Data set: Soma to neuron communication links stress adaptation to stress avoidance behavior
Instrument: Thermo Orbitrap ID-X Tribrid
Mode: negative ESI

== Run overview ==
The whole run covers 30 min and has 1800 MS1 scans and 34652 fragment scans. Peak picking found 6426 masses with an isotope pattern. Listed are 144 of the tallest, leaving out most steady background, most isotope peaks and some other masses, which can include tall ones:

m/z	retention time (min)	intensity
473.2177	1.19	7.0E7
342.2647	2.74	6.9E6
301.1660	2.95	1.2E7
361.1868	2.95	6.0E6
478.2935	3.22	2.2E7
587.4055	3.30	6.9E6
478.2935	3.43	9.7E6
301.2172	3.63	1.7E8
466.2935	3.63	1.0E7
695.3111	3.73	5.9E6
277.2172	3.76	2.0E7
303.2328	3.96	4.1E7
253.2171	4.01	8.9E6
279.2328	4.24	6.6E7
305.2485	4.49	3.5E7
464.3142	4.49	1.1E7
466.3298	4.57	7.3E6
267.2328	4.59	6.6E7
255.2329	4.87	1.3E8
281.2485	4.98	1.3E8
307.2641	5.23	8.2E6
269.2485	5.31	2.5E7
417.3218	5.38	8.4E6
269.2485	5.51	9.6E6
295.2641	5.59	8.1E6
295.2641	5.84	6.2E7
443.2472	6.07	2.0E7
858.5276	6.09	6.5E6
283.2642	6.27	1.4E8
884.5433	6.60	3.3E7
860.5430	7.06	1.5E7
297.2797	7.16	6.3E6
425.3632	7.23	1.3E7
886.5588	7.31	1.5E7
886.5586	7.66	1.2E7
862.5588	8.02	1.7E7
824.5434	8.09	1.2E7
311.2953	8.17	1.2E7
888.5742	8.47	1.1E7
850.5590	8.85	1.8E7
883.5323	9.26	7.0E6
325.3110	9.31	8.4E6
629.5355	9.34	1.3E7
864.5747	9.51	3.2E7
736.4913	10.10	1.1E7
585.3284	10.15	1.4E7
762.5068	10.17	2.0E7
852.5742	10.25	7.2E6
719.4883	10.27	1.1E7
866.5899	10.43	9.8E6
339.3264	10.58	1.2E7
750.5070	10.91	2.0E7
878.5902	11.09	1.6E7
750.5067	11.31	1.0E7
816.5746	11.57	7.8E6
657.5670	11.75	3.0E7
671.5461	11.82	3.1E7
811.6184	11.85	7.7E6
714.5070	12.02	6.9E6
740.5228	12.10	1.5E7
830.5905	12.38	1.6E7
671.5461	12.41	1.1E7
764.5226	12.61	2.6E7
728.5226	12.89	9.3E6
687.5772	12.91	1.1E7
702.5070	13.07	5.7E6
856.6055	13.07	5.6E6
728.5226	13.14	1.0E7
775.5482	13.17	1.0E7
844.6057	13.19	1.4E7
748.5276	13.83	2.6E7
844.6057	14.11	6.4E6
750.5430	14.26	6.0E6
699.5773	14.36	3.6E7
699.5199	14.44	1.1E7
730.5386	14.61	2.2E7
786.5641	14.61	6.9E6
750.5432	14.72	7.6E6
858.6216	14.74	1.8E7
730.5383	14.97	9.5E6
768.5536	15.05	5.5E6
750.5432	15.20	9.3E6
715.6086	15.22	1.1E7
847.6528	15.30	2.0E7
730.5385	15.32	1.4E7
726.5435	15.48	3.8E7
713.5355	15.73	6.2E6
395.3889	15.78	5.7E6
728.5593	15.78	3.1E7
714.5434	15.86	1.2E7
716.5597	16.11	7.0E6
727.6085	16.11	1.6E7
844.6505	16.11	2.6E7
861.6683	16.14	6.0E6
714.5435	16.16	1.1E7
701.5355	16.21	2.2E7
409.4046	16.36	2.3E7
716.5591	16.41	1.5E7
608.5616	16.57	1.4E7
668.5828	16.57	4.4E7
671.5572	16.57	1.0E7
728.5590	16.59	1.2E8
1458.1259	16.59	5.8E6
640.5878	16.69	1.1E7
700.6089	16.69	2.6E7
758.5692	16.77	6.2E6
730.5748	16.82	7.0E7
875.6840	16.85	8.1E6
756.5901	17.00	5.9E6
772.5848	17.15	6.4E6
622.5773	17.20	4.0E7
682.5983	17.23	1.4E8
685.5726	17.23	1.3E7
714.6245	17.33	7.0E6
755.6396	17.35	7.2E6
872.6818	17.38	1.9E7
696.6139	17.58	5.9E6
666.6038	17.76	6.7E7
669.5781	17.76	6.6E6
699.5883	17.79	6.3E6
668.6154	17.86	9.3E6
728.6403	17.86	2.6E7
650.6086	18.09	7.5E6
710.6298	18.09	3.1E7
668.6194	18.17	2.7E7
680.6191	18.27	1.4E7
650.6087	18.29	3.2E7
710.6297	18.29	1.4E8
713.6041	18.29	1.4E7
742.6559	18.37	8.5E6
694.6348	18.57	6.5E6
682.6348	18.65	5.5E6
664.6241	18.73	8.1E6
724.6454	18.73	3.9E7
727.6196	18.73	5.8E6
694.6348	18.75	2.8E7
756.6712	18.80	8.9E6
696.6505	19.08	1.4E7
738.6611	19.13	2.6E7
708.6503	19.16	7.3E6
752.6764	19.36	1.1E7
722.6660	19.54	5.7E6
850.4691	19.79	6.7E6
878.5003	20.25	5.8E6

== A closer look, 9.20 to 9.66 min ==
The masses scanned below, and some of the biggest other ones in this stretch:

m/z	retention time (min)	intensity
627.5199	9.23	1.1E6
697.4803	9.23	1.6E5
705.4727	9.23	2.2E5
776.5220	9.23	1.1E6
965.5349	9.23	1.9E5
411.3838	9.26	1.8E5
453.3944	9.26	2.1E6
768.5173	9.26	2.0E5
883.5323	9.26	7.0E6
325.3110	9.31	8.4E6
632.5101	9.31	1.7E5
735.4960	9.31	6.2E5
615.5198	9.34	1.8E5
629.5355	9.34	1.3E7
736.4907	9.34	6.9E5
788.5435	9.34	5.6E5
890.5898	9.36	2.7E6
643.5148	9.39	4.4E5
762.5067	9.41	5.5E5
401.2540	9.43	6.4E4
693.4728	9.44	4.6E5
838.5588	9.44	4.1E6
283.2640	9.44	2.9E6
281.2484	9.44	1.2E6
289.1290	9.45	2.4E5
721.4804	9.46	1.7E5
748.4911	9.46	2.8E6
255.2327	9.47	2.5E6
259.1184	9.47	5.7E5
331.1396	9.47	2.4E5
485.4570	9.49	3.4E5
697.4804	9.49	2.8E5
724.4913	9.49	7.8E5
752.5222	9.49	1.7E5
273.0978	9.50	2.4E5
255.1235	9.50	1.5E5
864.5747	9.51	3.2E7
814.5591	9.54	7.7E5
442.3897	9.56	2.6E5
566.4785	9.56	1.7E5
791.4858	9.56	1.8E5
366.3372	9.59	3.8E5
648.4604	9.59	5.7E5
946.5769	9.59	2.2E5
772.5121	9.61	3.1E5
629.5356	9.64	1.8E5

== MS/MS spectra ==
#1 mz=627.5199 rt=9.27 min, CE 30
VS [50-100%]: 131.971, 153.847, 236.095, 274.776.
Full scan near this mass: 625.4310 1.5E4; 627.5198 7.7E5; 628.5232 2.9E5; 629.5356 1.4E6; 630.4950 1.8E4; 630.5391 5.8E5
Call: Likely inorganic or metal-containing ion. Estimated probability 0.65.

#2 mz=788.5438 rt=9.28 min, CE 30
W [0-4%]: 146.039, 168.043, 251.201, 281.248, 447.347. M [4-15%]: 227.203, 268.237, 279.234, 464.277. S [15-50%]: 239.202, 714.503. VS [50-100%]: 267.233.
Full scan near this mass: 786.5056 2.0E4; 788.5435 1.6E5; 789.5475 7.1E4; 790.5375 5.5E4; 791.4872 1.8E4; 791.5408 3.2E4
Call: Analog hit: PC 33:2 | [M+CH3COO]- | delta -14.0157 | -CH2. That gives C40H76NO8P ([M+CH3COO]-). Reads as one CH2 fewer (demethylated form or lower homolog). Treat the relationship as a lead only.
Peak formulas, by exact mass:
  m/z 168.043 C4H11NO4P-
  m/z 239.202 C15H27O2-
  m/z 251.201 C16H27O2-
  m/z 267.233 C17H31O2-
  m/z 281.248 C18H33O2-
  m/z 464.277 C22H43NO7P-

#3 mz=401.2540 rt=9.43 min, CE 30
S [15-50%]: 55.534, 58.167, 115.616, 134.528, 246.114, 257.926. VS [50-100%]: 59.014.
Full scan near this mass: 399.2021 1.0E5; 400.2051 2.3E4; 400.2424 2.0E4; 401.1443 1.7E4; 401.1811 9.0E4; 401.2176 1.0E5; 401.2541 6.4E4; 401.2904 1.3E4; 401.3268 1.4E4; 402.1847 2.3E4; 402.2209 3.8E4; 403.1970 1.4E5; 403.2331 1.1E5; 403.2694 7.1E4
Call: Ion formula probably C21H37O7-. Some main peaks are unassigned, so the spectrum may be mixed. The spectrum may be mixed.

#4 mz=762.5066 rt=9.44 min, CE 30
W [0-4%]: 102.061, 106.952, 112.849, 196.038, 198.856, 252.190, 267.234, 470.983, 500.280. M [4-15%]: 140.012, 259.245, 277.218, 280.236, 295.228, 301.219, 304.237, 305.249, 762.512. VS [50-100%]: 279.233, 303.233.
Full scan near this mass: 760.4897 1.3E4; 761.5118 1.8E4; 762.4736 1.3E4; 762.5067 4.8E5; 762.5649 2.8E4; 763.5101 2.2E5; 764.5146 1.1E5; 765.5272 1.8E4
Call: [M-H]- of PE 18:2_20:4, C43H74NO8P (rule-based lipid annotation).
Peak formulas, by exact mass:
  m/z 140.012 C2H7NO4P-
  m/z 277.218 C18H29O2-
  m/z 279.233 C18H31O2-
  m/z 295.228 C18H31O3-
  m/z 303.233 C20H31O2-
  m/z 305.249 C20H33O2-
  m/z 762.512 C43H73NO8P- precursor

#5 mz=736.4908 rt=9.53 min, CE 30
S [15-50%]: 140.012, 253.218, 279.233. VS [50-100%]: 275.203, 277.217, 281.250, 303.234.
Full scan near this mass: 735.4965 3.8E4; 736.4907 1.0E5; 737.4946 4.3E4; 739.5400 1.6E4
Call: PE 36:5, C41H72NO8P, [M-H]-; phosphatidylethanolamine by its class-specific fragments. Only the total of carbons and double bonds is known.
Peak formulas, by exact mass:
  m/z 140.012 C2H7NO4P-
  m/z 253.218 C16H29O2-
  m/z 277.217 C18H29O2-
  m/z 279.233 C18H31O2-
  m/z 303.234 C20H31O2-

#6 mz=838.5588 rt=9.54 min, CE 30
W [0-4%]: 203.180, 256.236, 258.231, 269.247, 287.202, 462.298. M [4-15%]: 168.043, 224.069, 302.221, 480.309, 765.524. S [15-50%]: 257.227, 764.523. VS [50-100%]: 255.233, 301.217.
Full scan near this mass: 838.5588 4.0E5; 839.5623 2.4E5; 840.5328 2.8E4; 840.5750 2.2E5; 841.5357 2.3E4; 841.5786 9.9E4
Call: Lipid: PC 16:0_20:5 (C44H78NO8P, [M+CH3COO]-). Double-bond positions are not determined.
Peak formulas, by exact mass:
  m/z 168.043 C4H11NO4P-
  m/z 224.069 C7H15NO5P-
  m/z 255.233 C16H31O2-
  m/z 257.227 C19H29-
  m/z 301.217 C20H29O2-
  m/z 480.309 C23H47NO7P-
  m/z 764.523 C43H75NO8P-

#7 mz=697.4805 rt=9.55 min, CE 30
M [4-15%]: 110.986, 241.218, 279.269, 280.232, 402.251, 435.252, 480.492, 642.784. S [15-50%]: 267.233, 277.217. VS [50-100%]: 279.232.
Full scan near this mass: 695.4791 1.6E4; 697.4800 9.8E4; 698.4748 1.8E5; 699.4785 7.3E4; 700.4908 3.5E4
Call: C39H70O8P-; most likely C39H71O8P as [M-H]-. No structure assigned. Estimated probability 0.96. Likely class: Glycerophospholipids.
Possible structures for C39H71O8P [M-H]- (probability):
  0.44 CCCCCC=CCC=CCCCCCCCC(=O)OC(COC(=O)CCCCCCCC=CCCCCCCC)COP(=O)(O)OC
  0.07 CCC=CCC=CCC=CCCCCCCCCCC(=O)OC(COC(=O)CCCCCCCCCCCCCC)COP(=O)(O)OC
  0.04 CCCCC=CCC=CCCCCCCCC(=O)OC(COC(=O)CCCCCCCC=CCCCCCCCC)COP(=O)(O)OC
  0.45 other
Peak formulas, by exact mass:
  m/z 110.986 CH4O4P-
  m/z 241.218 C15H29O2-
  m/z 267.233 C17H31O2-
  m/z 277.217 C18H29O2-
  m/z 279.232 C18H31O2-
  m/z 279.269 C19H35O-
  m/z 435.252 C21H40O7P-

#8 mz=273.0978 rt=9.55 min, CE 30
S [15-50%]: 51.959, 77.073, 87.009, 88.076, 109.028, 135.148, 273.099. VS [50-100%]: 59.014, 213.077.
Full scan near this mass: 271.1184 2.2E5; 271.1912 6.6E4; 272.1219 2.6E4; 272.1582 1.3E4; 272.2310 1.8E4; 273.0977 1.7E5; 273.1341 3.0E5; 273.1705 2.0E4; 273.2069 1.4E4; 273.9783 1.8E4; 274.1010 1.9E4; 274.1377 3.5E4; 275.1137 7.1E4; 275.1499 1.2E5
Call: The ion is C12H17O7-. Estimated probability 0.99.
Peak formulas, by exact mass:
  m/z 59.014 C2H3O2-
  m/z 87.009 C3H3O3-
  m/z 213.077 C10H13O5-
  m/z 273.099 C12H17O7- precursor

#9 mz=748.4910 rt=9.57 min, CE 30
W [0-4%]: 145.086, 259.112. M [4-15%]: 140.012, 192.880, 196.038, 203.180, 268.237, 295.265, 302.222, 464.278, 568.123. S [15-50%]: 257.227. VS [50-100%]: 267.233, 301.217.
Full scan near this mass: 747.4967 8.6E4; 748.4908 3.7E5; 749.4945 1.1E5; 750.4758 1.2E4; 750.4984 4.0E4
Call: Lipid: PE 17:1_20:5 (C42H72NO8P, [M-H]-).
Peak formulas, by exact mass:
  m/z 140.012 C2H7NO4P-
  m/z 196.038 C5H11NO5P-
  m/z 203.180 C15H23-
  m/z 257.227 C19H29-
  m/z 267.233 C17H31O2-
  m/z 301.217 C20H29O2-
  m/z 464.278 C22H43NO7P-

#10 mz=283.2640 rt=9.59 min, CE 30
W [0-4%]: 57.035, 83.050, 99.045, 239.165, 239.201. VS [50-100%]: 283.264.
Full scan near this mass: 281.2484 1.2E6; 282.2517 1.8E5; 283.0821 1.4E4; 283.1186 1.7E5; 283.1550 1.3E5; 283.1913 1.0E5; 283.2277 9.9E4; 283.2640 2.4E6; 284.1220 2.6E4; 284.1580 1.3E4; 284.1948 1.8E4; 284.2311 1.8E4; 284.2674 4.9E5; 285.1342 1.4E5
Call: The ion is C18H35O2-. May be an in-source fragment. Estimated probability 1.00.
Peak formulas, by exact mass:
  m/z 57.035 C3H5O-
  m/z 83.050 C5H7O-
  m/z 99.045 C5H7O2-
  m/z 239.201 C15H27O2-
  m/z 283.264 C18H35O2- precursor

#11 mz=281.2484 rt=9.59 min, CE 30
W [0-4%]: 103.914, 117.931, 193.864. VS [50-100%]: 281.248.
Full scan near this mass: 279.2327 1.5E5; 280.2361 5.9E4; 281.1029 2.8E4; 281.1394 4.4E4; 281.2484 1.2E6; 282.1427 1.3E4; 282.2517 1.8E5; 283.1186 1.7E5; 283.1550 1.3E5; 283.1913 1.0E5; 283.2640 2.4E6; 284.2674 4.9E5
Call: Ion formula probably C18H33O2-. This scan alone may not settle the call.

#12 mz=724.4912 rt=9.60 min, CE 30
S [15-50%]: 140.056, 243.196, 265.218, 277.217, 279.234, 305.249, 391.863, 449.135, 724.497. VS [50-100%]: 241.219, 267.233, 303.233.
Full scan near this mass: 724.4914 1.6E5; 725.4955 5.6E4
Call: C40H71NO8P-; most likely C40H72NO8P as [M-H]-. No structure assigned. Estimated probability 0.97. Likely class: Glycerophospholipids.
Peak formulas, by exact mass:
  m/z 140.056 C3H10NO5-
  m/z 243.196 C14H27O3-
  m/z 265.218 C17H29O2-
  m/z 267.233 C17H31O2-
  m/z 277.217 C18H29O2-
  m/z 303.233 C20H31O2-
  m/z 305.249 C20H33O2-
  m/z 724.497 C40H71NO8P- precursor

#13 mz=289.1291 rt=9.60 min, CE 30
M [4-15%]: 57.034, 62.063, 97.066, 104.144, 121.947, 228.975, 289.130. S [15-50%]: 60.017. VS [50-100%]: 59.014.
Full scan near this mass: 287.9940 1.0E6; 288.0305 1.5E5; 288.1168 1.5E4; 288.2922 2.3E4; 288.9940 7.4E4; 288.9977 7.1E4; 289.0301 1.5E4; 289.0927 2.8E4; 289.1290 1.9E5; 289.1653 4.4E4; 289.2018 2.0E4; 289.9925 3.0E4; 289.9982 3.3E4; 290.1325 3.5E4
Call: Ion formula probably C13H21O7-. This scan alone may not settle the call. Estimated probability 0.88. The spectrum may be mixed.
Peak formulas, by exact mass:
  m/z 57.034 C3H5O-
  m/z 59.014 C2H3O2-
  m/z 97.066 C6H9O-
  m/z 289.130 C13H21O7- precursor

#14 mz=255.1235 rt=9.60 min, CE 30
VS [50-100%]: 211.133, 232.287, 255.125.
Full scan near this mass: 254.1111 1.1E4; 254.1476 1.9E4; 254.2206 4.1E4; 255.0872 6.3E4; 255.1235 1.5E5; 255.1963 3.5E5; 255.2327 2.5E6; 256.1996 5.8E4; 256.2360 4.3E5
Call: Ion formula probably C13H19O5-. This scan alone may not settle the call. Estimated probability 0.79. The spectrum may be mixed.
Possible structures for C13H20O5 [M-H]- (probability):
  0.04 Tricladic acid C, C=C(C(=O)O)C(=CCCCCCCCO)C(=O)O
  0.03 Tricladic acid B, C=C(C(=O)O)C(=CCCCCC(O)CC)C(=O)O
  0.03 Tricladic acid A, C=C(C(=O)O)C(=CCCCCCC(C)O)C(=O)O
  0.90 other
Peak formulas, by exact mass:
  m/z 211.133 C12H19O3-
  m/z 255.125 C13H19O5- precursor

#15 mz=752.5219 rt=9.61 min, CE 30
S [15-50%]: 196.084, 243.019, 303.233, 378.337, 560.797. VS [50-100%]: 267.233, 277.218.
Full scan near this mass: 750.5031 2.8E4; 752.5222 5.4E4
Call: Ion formula probably C42H75NO8P-.
Peak formulas, by exact mass:
  m/z 267.233 C17H31O2-
  m/z 277.218 C18H29O2-
  m/z 303.233 C20H31O2-
  m/z 378.337 C24H44NO2-

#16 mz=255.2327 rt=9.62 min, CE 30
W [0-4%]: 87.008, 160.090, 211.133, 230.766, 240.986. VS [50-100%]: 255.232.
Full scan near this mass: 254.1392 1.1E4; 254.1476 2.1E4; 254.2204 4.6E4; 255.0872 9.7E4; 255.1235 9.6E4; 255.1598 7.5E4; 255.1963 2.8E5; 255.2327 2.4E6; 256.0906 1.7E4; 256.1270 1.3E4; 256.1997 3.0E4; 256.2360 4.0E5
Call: Ion formula probably C16H31O2-. This scan alone may not settle the call.

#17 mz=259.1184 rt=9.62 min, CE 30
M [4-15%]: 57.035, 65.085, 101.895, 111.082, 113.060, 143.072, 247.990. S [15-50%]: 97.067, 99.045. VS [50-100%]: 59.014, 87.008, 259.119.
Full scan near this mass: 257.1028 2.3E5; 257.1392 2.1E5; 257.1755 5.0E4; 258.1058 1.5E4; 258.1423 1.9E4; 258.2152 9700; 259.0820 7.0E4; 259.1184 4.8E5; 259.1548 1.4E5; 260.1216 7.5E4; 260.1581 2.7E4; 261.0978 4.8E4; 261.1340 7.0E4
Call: The ion is C12H19O6-. Estimated probability 1.00.
Peak formulas, by exact mass:
  m/z 57.035 C3H5O-
  m/z 59.014 C2H3O2-
  m/z 87.008 C3H3O3-
  m/z 97.067 C6H9O-
  m/z 99.045 C5H7O2-
  m/z 111.082 C7H11O-
  m/z 113.060 C6H9O2-
  m/z 143.072 C7H11O3-
  m/z 259.119 C12H19O6- precursor

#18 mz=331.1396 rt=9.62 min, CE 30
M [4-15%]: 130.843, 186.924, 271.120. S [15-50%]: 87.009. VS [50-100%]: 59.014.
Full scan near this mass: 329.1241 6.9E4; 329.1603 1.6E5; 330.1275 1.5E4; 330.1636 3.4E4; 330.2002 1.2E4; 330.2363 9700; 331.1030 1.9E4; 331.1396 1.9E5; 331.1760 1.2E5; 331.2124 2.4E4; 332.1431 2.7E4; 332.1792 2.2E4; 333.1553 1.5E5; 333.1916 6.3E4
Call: The ion is C15H23O8-. Estimated probability 0.99.
Peak formulas, by exact mass:
  m/z 59.014 C2H3O2-
  m/z 87.009 C3H3O3-

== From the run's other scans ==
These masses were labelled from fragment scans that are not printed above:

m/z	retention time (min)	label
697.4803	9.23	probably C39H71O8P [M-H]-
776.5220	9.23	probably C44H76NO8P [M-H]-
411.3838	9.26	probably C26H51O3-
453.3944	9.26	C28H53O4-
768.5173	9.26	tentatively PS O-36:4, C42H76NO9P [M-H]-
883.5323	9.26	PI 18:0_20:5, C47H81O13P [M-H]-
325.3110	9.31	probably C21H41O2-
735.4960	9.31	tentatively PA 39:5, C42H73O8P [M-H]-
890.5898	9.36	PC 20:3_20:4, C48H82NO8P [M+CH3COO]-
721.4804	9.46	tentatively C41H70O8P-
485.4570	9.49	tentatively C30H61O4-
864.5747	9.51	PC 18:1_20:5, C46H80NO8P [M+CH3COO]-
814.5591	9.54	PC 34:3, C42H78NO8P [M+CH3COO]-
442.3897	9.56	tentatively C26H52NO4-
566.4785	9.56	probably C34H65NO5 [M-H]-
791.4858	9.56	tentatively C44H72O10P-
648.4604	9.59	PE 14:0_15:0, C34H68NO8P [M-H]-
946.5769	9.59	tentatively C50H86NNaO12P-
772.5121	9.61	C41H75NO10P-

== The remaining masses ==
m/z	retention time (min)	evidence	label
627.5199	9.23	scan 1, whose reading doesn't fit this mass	unknown
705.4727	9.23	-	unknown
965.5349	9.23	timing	probably [M-H+CH3COONa]- of the molecule that gives 883.5323 (PI 18:0_20:5)
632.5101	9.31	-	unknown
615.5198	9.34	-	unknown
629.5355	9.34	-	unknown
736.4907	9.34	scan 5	PE 36:5, C41H72NO8P [M-H]-
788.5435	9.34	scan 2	probably C40H76NO8P [M+CH3COO]-
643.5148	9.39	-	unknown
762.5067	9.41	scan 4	PE 18:2_20:4, C43H74NO8P [M-H]-
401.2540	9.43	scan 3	tentatively C21H37O7- (the spectrum may be mixed)
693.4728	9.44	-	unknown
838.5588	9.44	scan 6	PC 16:0_20:5, C44H78NO8P [M+CH3COO]-
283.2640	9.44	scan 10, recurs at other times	C18H35O2- (perhaps background, or a peak's tail)
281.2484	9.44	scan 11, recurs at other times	tentatively C18H33O2- (perhaps background, or a peak's tail)
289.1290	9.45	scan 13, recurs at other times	tentatively C13H21O7- (the spectrum may be mixed) (perhaps background, or a peak's tail)
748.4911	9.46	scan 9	PE 17:1_20:5, C42H72NO8P [M-H]-
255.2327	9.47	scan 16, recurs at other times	tentatively C16H31O2- (perhaps background, or a peak's tail)
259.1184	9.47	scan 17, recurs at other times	C12H19O6- (perhaps background, or a peak's tail)
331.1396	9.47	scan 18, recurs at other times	C15H23O8- (perhaps background, or a peak's tail)
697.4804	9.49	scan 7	probably C39H71O8P [M-H]-
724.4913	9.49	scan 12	probably C40H72NO8P [M-H]-
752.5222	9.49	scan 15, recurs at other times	tentatively C42H75NO8P- (perhaps background, or a peak's tail)
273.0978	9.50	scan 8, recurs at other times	C12H17O7- (perhaps background, or a peak's tail)
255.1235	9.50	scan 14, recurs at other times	tentatively C13H19O5- (the spectrum may be mixed) (perhaps background, or a peak's tail)
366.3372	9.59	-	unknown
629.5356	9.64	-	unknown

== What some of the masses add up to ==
- At 9.26 min, 2 masses probably come from one molecule, PI 18:0_20:5 (C47H81O13P): 883.5323 [M-H]- and 965.5349 [M-H+CH3COONa]-.